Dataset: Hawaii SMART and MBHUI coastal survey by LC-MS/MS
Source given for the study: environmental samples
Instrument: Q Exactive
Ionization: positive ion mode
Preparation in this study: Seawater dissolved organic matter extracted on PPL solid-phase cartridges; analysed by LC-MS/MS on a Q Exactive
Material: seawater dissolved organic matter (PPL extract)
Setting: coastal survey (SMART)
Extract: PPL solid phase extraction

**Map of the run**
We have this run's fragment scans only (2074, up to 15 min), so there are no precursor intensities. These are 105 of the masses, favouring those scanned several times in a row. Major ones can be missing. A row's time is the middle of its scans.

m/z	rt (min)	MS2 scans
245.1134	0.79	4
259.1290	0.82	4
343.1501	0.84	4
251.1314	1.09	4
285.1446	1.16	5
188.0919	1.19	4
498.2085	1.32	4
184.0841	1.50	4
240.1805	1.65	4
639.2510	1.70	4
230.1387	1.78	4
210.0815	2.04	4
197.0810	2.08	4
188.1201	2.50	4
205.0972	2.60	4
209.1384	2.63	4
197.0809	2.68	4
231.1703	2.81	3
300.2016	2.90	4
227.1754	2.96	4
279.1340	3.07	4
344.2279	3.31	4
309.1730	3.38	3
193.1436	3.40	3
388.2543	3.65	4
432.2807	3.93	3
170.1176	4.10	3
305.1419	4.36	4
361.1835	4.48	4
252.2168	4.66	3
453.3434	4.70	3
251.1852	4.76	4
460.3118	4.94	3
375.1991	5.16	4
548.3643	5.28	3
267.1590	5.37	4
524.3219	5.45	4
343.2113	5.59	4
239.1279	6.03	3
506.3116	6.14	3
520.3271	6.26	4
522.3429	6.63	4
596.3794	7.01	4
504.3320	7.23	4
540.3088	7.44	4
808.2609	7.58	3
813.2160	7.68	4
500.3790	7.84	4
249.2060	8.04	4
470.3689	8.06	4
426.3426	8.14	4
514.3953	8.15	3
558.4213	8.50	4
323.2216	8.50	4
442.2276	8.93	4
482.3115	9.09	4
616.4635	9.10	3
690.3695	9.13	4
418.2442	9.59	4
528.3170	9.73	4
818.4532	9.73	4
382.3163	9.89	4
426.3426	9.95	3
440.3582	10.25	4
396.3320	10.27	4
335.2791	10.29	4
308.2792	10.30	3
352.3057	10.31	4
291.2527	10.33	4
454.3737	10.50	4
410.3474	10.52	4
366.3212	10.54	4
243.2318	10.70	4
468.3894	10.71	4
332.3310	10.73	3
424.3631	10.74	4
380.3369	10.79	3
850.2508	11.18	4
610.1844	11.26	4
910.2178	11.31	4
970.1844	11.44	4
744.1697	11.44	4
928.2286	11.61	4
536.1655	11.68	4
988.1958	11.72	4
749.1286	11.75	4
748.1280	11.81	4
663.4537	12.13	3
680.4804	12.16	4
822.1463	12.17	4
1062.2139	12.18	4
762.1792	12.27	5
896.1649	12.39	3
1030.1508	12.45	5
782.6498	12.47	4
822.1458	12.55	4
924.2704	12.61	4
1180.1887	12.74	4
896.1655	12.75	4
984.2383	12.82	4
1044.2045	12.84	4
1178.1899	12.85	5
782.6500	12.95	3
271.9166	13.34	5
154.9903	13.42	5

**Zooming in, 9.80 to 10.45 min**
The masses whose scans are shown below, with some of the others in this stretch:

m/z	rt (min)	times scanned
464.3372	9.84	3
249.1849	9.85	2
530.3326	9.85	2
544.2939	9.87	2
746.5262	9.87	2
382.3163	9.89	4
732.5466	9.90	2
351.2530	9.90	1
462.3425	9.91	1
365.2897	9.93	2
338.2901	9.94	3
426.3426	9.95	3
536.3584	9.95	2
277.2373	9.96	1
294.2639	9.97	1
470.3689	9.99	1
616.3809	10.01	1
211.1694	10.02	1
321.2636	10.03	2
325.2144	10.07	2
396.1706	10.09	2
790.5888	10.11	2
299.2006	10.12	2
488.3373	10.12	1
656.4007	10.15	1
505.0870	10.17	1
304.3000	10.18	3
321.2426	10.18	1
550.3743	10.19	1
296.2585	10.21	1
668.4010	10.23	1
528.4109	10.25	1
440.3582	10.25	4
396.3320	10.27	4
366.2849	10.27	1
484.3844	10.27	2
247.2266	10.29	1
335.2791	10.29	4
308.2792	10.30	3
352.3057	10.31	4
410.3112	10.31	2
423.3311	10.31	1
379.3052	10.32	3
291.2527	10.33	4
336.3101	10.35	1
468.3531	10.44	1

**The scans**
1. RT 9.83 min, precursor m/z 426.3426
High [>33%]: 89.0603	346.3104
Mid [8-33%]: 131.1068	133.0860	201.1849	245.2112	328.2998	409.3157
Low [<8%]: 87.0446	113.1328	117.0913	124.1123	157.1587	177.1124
Likely formula C21H44O7 ([M+NH4]+, ion C21H48NO7+). Class: Organooxygen compounds.
Assigned peaks: 409.3157 C21H45O7+ (NH3 lost) | 201.1849 C12H25O2+ | 177.1124 C8H17O4+ | 157.1587 C10H21O+ | 133.0860 C6H13O3+ | 131.1068 C7H15O2+ | 117.0913 C6H13O2+ | 113.1328 C8H17+ | 89.0603 C4H9O2+ | 87.0446 C4H7O2+

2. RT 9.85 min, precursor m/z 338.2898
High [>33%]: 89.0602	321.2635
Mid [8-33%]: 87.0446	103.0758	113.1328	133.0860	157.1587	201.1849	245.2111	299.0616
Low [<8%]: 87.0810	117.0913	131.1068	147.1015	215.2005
Likely formula C17H36O5 ([M+NH4]+, ion C17H40NO5+). Class: Organooxygen compounds.
Assigned peaks: 321.2635 C17H37O5+ (NH3 lost) | 245.2111 C14H29O3+ | 157.1587 C10H21O+ | 147.1015 C7H15O3+ | 131.1068 C7H15O2+ | 117.0913 C6H13O2+ | 113.1328 C8H17+ | 103.0758 C5H11O2+ | 87.0810 C5H11O+ | 87.0446 C4H7O2+

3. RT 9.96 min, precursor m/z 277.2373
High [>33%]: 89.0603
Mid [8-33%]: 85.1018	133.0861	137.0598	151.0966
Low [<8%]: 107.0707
Likely formula C15H32O4 ([M+H]+, ion C15H33O4+).
Structure candidates for C15H32O4 [M+H]+, most likely first: 2-[2-(2-nonoxyethoxy)ethoxy]ethanol, CCCCCCCCCOCCOCCOCCO (44%) | not listed (56%)
Assigned peaks: 151.0966 C6H15O4+ (C9H18 lost) | 107.0707 C4H11O3+ (C11H22O lost) | 85.1018 C6H13+ (C9H20O4 lost)

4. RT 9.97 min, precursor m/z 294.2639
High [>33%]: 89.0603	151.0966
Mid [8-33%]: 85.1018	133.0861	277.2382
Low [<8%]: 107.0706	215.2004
Elutes with scan 3, and together they fit one molecule, C15H32O4, as [M+H]+ there and [M+NH4]+ here. That would make the ion C15H36NO4+.
Structure candidates for C15H32O4 [M+NH4]+, most likely first: 2-[2-(2-nonoxyethoxy)ethoxy]ethanol, CCCCCCCCCOCCOCCOCCO (45%) | 2-[2-[2-(7-methyloctoxy)ethoxy]ethoxy]ethanol, CC(C)CCCCCCOCCOCCOCCO (4%) | not listed (51%)
Assigned peaks: 277.2382 C15H33O4+ (NH3 lost) | 215.2004 C13H27O2+ | 151.0966 C6H15O4+ (C9H21N lost) | 107.0706 C4H11O3+ (C11H25NO lost) | 85.1018 C6H13+

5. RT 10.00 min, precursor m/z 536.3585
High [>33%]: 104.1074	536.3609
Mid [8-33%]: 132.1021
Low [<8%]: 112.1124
Likely LDGCC 20:5, CCC=CCC=CCC=CCC=CCC=CCCCC(=O)OCC(O)COC(OCC[N+](C)(C)C)C(=O)[O-] or a close isomer (C30H49NO7, [M+H]+). A better scan would help confirm this.
Structure candidates for C30H49NO7 [M+H]+, most likely first: LDGCC 20:5, CCC=CCC=CCC=CCC=CCC=CCCCC(=O)OCC(O)COC(OCC[N+](C)(C)C)C(=O)[O-] (19%) | not listed (81%)
Assigned peaks: 536.3609 C30H50NO7+ precursor | 132.1021 C6H14NO2+ | 112.1124 C7H14N+ | 104.1074 C5H14NO+

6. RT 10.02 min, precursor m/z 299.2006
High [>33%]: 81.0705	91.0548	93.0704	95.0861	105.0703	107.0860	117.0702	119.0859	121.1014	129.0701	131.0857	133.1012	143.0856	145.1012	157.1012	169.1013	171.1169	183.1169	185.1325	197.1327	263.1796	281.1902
The ion is C20H27O2+.
Assigned peaks: 281.1902 C20H25O+ (H2O lost) | 263.1796 C20H23+ (2 H2O lost) | 197.1327 C15H17+ (C5H10O2 lost) | 185.1325 C14H17+ (C6H10O2 lost) | 183.1169 C14H15+ (C6H12O2 lost) | 171.1169 C13H15+ (C7H12O2 lost) | 169.1013 C13H13+ (C7H14O2 lost) | 157.1012 C12H13+ (C8H14O2 lost) | 145.1012 C11H13+ (C9H14O2 lost) | 143.0856 C11H11+ (C9H16O2 lost) | 133.1012 C10H13+ (C10H14O2 lost) | 131.0857 C10H11+ (C10H16O2 lost) | 129.0701 C10H9+ (C10H18O2 lost) | 121.1014 C9H13+ (C11H14O2 lost) | 119.0859 C9H11+ (C11H16O2 lost) | 117.0702 C9H9+ (C11H18O2 lost) | 107.0860 C8H11+ (C12H16O2 lost) | 105.0703 C8H9+ (C12H18O2 lost) | 95.0861 C7H11+ | 93.0704 C7H9+ | 91.0548 C7H7+ | 81.0705 C6H9+

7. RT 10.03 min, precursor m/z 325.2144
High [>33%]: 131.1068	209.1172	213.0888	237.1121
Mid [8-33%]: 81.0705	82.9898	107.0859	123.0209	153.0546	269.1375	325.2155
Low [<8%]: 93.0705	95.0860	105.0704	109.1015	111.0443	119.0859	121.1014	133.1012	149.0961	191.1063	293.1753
Ion formula probably C15H34O5P+. A better scan would help confirm this. Much of the strong signal is not assigned to this ion.

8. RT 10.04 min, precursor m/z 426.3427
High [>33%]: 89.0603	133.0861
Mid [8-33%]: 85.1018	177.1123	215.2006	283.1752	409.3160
Tentatively CCCCCCCCCOCCOCCOCCOCCOCCOCCO (C21H44O7, [M+NH4]+). Class: Organooxygen compounds.
Structure candidates for C21H44O7 [M+NH4]+, most likely first: CCCCCCCCCOCCOCCOCCOCCOCCOCCO (66%) | not listed (34%)
Assigned peaks: 409.3160 C21H45O7+ (NH3 lost) | 283.1752 C12H27O7+ (C9H21N lost) | 215.2006 C13H27O2+ | 177.1123 C8H17O4+ | 133.0861 C6H13O3+ | 89.0603 C4H9O2+ | 85.1018 C6H13+

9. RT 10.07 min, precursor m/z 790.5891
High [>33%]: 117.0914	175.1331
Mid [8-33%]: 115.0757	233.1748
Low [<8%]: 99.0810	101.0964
Likely CC(O)COC(C)COC(C)COC(C)COC(C)COC(C)COC(C)COC(C)COC(C)COC(C)COC(C)COC(C)COC(C)CO (C39H80O14, [M+NH4]+). Class: Organooxygen compounds.
Structure candidates for C39H80O14 [M+NH4]+, most likely first: CC(O)COC(C)COC(C)COC(C)COC(C)COC(C)COC(C)COC(C)COC(C)COC(C)COC(C)COC(C)COC(C)CO (76%) | not listed (24%)
Assigned peaks: 233.1748 C12H25O4+ | 175.1331 C9H19O3+ | 117.0914 C6H13O2+ | 115.0757 C6H11O2+ | 101.0964 C6H13O+ | 99.0810 C6H11O+

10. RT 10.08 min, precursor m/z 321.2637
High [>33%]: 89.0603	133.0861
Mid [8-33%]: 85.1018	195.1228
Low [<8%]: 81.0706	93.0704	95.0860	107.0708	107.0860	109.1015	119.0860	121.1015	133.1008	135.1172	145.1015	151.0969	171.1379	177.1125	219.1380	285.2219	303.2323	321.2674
[M+H]+ of C17H36O5; a weak lead is 2-[2-[2-(2-nonoxyethoxy)ethoxy]ethoxy]ethanol, CCCCCCCCCOCCOCCOCCOCCO or something close to it. Class: Organooxygen compounds.
Structure candidates for C17H36O5 [M+H]+, most likely first: 2-[2-[2-(2-nonoxyethoxy)ethoxy]ethoxy]ethanol, CCCCCCCCCOCCOCCOCCOCCO (20%) | not listed (80%)
Assigned peaks: 321.2674 C17H37O5+ precursor | 195.1228 C8H19O5+ (C9H18 lost) | 171.1379 C10H19O2+ | 151.0969 C6H15O4+ (C11H22O lost) | 145.1015 C11H13+ | 135.1172 C10H15+ | 133.1008 C10H13+ | 121.1015 C9H13+ | 119.0860 C9H11+ | 109.1015 C8H13+ | 107.0860 C8H11+ | 107.0708 C4H11O3+ | 95.0860 C7H11+ | 93.0704 C7H9+ | 85.1018 C6H13+ | 81.0706 C6H9+

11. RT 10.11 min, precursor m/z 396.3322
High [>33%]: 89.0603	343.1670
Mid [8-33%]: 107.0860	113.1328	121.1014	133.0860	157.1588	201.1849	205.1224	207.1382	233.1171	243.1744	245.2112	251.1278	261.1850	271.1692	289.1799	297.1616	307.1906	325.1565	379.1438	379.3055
Likely formula C20H42O6 ([M+NH4]+, ion C20H46NO6+).

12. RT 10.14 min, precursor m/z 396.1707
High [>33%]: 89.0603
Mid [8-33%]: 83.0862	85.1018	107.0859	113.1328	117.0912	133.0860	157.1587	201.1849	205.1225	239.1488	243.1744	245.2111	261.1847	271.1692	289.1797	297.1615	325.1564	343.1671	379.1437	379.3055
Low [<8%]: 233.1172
Ion formula probably C18H32Cl2NO4+.
Assigned peaks: 379.1437 C18H29Cl2O4+ (NH3 lost) | 297.1615 C17H26ClO2+ | 261.1847 C17H25O2+ | 245.2111 C14H29O3+ (C4H3Cl2NO lost) | 243.1744 C17H23O+ | 205.1225 C13H17O2+ | 201.1849 C12H25O2+ (C6H7Cl2NO2 lost) | 157.1587 C10H21O+ | 117.0912 C6H13O2+ | 113.1328 C8H17+ | 107.0859 C8H11+ | 85.1018 C6H13+ | 83.0862 C6H11+

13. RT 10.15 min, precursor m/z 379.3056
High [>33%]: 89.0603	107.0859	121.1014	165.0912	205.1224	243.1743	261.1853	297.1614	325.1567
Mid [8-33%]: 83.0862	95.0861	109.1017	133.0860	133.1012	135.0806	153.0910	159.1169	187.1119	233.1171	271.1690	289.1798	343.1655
Comes out with scan 11, and together they fit one molecule, C20H42O6, as [M+NH4]+ there and [M+H]+ here. That would make the ion C20H43O6+.
Structure candidates for C20H42O6 [M+H]+, most likely first: 2-[2-[2-[2-(2-decoxyethoxy)ethoxy]ethoxy]ethoxy]ethanol, CCCCCCCCCCOCCOCCOCCOCCOCCO (20%) | not listed (80%)
Assigned peaks: 165.0912 C10H13O2+ | 159.1169 C12H15+ | 153.0910 C9H13O2+ | 135.0806 C9H11O+ | 133.1012 C10H13+ | 133.0860 C6H13O3+ | 121.1014 C9H13+ | 109.1017 C8H13+ | 107.0859 C8H11+ | 95.0861 C7H11+ | 89.0603 C4H9O2+ | 83.0862 C6H11+

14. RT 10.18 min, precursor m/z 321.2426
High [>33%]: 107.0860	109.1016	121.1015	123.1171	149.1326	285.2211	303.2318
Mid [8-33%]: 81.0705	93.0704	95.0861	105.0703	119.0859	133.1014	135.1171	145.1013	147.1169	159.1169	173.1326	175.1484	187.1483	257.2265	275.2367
The ion is C20H33O3+.
Assigned peaks: 303.2318 C20H31O2+ (H2O lost) | 285.2211 C20H29O+ (2 H2O lost) | 275.2367 C19H31O+ (CH2O2 lost) | 257.2265 C19H29+ (CH2O2 + H2O lost) | 187.1483 C14H19+ (C6H14O3 lost) | 175.1484 C13H19+ (C7H14O3 lost) | 173.1326 C13H17+ (C7H16O3 lost) | 159.1169 C12H15+ (C8H18O3 lost) | 149.1326 C11H17+ (C9H16O3 lost) | 147.1169 C11H15+ (C9H18O3 lost) | 145.1013 C11H13+ (C9H20O3 lost) | 135.1171 C10H15+ (C10H18O3 lost) | 133.1014 C10H13+ (C10H20O3 lost) | 123.1171 C9H15+ (C11H18O3 lost) | 121.1015 C9H13+ | 119.0859 C9H11+ | 109.1016 C8H13+ | 107.0860 C8H11+ | 105.0703 C8H9+ | 95.0861 C7H11+ | 93.0704 C7H9+ | 81.0705 C6H9+

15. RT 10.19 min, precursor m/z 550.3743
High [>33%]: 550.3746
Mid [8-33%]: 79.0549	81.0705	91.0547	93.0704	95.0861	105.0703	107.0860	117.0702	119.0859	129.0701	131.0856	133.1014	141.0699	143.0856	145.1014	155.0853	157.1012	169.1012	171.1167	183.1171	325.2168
Likely formula C31H48O7 ([M+NH4]+, ion C31H52NO7+).
Assigned peaks: 550.3746 C31H52NO7+ precursor | 183.1171 C14H15+ | 171.1167 C13H15+ | 169.1012 C13H13+ | 157.1012 C12H13+ | 155.0853 C12H11+ | 145.1014 C11H13+ | 143.0856 C11H11+ | 141.0699 C11H9+ | 133.1014 C10H13+ | 131.0856 C10H11+ | 129.0701 C10H9+ | 119.0859 C9H11+ | 117.0702 C9H9+ | 107.0860 C8H11+ | 105.0703 C8H9+ | 95.0861 C7H11+ | 93.0704 C7H9+ | 91.0547 C7H7+ | 81.0705 C6H9+ | 79.0549 C6H7+

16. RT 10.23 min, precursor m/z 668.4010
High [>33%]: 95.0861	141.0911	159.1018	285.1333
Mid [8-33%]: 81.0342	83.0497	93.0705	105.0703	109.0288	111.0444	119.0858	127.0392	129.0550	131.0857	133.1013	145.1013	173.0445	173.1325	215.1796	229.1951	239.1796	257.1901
Likely formula C35H54O11 ([M+NH4]+, ion C35H58NO11+).
Assigned peaks: 285.1333 C14H21O6+ | 257.1901 C18H25O+ | 239.1796 C18H23+ | 229.1951 C17H25+ | 215.1796 C16H23+ | 173.1325 C13H17+ | 173.0445 C7H9O5+ | 159.1018 C8H15O3+ | 145.1013 C11H13+ | 141.0911 C8H13O2+ | 133.1013 C10H13+ | 131.0857 C10H11+ | 129.0550 C6H9O3+ | 127.0392 C6H7O3+ | 119.0858 C9H11+ | 111.0444 C6H7O2+ | 109.0288 C6H5O2+ | 105.0703 C8H9+ | 95.0861 C7H11+ | 93.0705 C7H9+ | 83.0497 C5H7O+ | 81.0342 C5H5O+

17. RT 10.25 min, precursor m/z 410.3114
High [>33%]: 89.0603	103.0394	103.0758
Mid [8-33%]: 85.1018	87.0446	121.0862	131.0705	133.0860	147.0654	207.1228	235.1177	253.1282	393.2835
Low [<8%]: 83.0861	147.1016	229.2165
[M+NH4]+ of C20H40O7; a weak lead is 2-[2-[2-[2-(2-decoxyethoxy)ethoxy]ethoxy]ethoxy]acetic acid, CCCCCCCCCCOCCOCCOCCOCCOCC(=O)O or something close to it. Class: Carboxylic acids and derivatives.
Assigned peaks: 253.1282 C10H21O7+ (C10H23N lost) | 229.2165 C14H29O2+ (C6H15NO5 lost) | 207.1228 C9H19O5+ | 147.1016 C7H15O3+ | 147.0654 C6H11O4+ | 133.0860 C6H13O3+ | 131.0705 C6H11O3+ | 121.0862 C5H13O3+ | 103.0758 C5H11O2+ | 103.0394 C4H7O3+ | 89.0603 C4H9O2+ | 87.0446 C4H7O2+ | 85.1018 C6H13+ | 83.0861 C6H11+

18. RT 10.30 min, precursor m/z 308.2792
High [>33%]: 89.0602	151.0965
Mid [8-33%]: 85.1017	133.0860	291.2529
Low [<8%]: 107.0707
[M+NH4]+ of C16H34O4; a weak lead is 2-[2-(2-decoxyethoxy)ethoxy]ethanol, CCCCCCCCCCOCCOCCOCCO or something close to it. Class: Organooxygen compounds.
Assigned peaks: 291.2529 C16H35O4+ (NH3 lost) | 151.0965 C6H15O4+ (C10H23N lost) | 107.0707 C4H11O3+ | 85.1017 C6H13+

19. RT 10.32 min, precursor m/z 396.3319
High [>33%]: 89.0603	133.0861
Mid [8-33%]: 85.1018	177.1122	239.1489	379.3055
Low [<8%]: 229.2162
[M+NH4]+ of C20H42O6; a weak lead is 2-[2-[2-[2-(2-decoxyethoxy)ethoxy]ethoxy]ethoxy]ethanol, CCCCCCCCCCOCCOCCOCCOCCOCCO or something close to it. Class: Organooxygen compounds.
Assigned peaks: 379.3055 C20H43O6+ (NH3 lost) | 239.1489 C10H23O6+ (C10H23N lost) | 177.1122 C8H17O4+ | 133.0861 C6H13O3+ | 89.0603 C4H9O2+ | 85.1018 C6H13+

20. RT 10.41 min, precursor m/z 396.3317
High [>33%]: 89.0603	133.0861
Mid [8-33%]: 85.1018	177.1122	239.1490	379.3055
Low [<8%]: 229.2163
[M+NH4]+ of C20H42O6; a weak lead is 2-[2-[2-[2-(2-decoxyethoxy)ethoxy]ethoxy]ethoxy]ethanol, CCCCCCCCCCOCCOCCOCCOCCOCCO or something close to it. Class: Organooxygen compounds.
Assigned peaks: 379.3055 C20H43O6+ (NH3 lost) | 239.1490 C10H23O6+ (C10H23N lost) | 177.1122 C8H17O4+ | 133.0861 C6H13O3+ | 89.0603 C4H9O2+ | 85.1018 C6H13+

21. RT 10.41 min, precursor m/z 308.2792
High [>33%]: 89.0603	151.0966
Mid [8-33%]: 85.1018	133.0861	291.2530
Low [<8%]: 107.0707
[M+NH4]+ of C16H34O4; a weak lead is 2-[2-(2-decoxyethoxy)ethoxy]ethanol, CCCCCCCCCCOCCOCCOCCO or something close to it.
Assigned peaks: 291.2530 C16H35O4+ (NH3 lost) | 151.0966 C6H15O4+ (C10H23N lost) | 107.0707 C4H11O3+ | 85.1018 C6H13+

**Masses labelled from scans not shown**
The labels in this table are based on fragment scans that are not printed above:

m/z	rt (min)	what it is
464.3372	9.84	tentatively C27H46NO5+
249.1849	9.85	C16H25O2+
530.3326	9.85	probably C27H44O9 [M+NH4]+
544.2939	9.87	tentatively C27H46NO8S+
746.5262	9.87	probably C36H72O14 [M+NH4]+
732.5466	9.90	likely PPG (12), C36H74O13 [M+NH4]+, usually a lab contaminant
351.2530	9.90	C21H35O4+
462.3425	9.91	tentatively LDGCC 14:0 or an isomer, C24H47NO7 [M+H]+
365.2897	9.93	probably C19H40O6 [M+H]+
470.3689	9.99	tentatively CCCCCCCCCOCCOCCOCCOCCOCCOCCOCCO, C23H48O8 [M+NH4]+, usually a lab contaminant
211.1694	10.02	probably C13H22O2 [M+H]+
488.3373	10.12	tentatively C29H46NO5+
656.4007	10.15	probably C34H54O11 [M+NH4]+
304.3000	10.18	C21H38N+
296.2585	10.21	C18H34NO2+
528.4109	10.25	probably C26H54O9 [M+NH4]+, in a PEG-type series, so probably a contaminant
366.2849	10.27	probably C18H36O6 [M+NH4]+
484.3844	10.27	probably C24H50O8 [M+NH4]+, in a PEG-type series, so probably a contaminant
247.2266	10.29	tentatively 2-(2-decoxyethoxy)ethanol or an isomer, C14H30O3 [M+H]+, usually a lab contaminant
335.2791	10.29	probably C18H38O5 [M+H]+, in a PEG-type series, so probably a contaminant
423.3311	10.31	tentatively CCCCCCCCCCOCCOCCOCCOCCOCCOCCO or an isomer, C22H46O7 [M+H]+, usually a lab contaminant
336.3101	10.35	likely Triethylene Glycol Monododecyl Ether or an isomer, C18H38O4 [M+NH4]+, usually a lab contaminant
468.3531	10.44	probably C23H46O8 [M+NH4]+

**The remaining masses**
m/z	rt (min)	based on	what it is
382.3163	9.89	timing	probably [M+NH4]+ of the molecule that gives 365.2897 (C19H40O6)
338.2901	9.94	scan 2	probably C17H36O5 [M+NH4]+, in a PEG-type series, so probably a contaminant
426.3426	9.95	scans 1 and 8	tentatively CCCCCCCCCOCCOCCOCCOCCOCCOCCO, C21H44O7 [M+NH4]+, usually a lab contaminant
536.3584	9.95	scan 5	likely LDGCC 20:5 or an isomer, C30H49NO7 [M+H]+
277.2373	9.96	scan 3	probably C15H32O4 [M+H]+
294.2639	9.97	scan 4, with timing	probably [M+NH4]+ of the molecule that gives 277.2373 (C15H32O4)
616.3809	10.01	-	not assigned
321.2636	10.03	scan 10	tentatively 2-[2-[2-(2-nonoxyethoxy)ethoxy]ethoxy]ethanol or an isomer, C17H36O5 [M+H]+, usually a lab contaminant
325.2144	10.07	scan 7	tentatively C15H34O5P+ (the spectrum may be mixed)
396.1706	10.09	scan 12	tentatively C18H32Cl2NO4+
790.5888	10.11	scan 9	likely CC(O)COC(C)COC(C)COC(C)COC(C)COC(C)COC(C)COC(C)COC(C)COC(C)COC(C)COC(C)COC(C)CO, C39H80O14 [M+NH4]+, usually a lab contaminant
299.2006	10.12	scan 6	C20H27O2+
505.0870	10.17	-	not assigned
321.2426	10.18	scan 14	C20H33O3+
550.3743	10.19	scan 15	probably C31H48O7 [M+NH4]+
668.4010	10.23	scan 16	probably C35H54O11 [M+NH4]+
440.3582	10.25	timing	probably [M+NH4]+ of the molecule that gives 423.3311 (tentatively CCCCCCCCCCOCCOCCOCCOCCOCCOCCO or an isomer), usually a lab contaminant
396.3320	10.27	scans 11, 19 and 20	tentatively 2-[2-[2-[2-(2-decoxyethoxy)ethoxy]ethoxy]ethoxy]ethanol or an isomer, C20H42O6 [M+NH4]+, usually a lab contaminant
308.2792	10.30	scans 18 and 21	tentatively 2-[2-(2-decoxyethoxy)ethoxy]ethanol or an isomer, C16H34O4 [M+NH4]+, usually a lab contaminant
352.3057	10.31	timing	probably [M+NH4]+ of the molecule that gives 335.2791 (C18H38O5), in a PEG-type series, so probably a contaminant
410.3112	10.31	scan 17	tentatively 2-[2-[2-[2-(2-decoxyethoxy)ethoxy]ethoxy]ethoxy]acetic acid or an isomer, C20H40O7 [M+NH4]+, usually a lab contaminant
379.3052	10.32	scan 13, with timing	probably [M+H]+ of the molecule that gives 396.3320 (C20H42O6), usually a lab contaminant
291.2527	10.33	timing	probably [M+H]+ of the molecule that gives 308.2792 (tentatively 2-[2-(2-decoxyethoxy)ethoxy]ethanol or an isomer), usually a lab contaminant

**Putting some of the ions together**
- At 9.93 min, 2 masses probably come from one molecule, C19H40O6: 365.2897 [M+H]+ and 382.3163 [M+NH4]+.
- At 9.96 min, 2 masses probably come from one molecule, C15H32O4: 277.2373 [M+H]+ and 294.2639 [M+NH4]+.
- At 10.27 min, 2 masses probably come from one molecule, tentatively 2-[2-[2-[2-(2-decoxyethoxy)ethoxy]ethoxy]ethoxy]ethanol or an isomer (C20H42O6), usually a lab contaminant: 396.3320 [M+NH4]+ and 379.3052 [M+H]+.
- At 10.29 min, 2 masses probably come from one molecule, C18H38O5, in a PEG-type series, so probably a contaminant: 335.2791 [M+H]+ and 352.3057 [M+NH4]+.
- At 10.30 min, 2 masses probably come from one molecule, tentatively 2-[2-(2-decoxyethoxy)ethoxy]ethanol or an isomer (C16H34O4), usually a lab contaminant: 308.2792 [M+NH4]+ and 291.2527 [M+H]+.
- At 10.31 min, 2 masses probably come from one molecule, tentatively CCCCCCCCCCOCCOCCOCCOCCOCCOCCO or an isomer (C22H46O7), usually a lab contaminant: 423.3311 [M+H]+ and 440.3582 [M+NH4]+.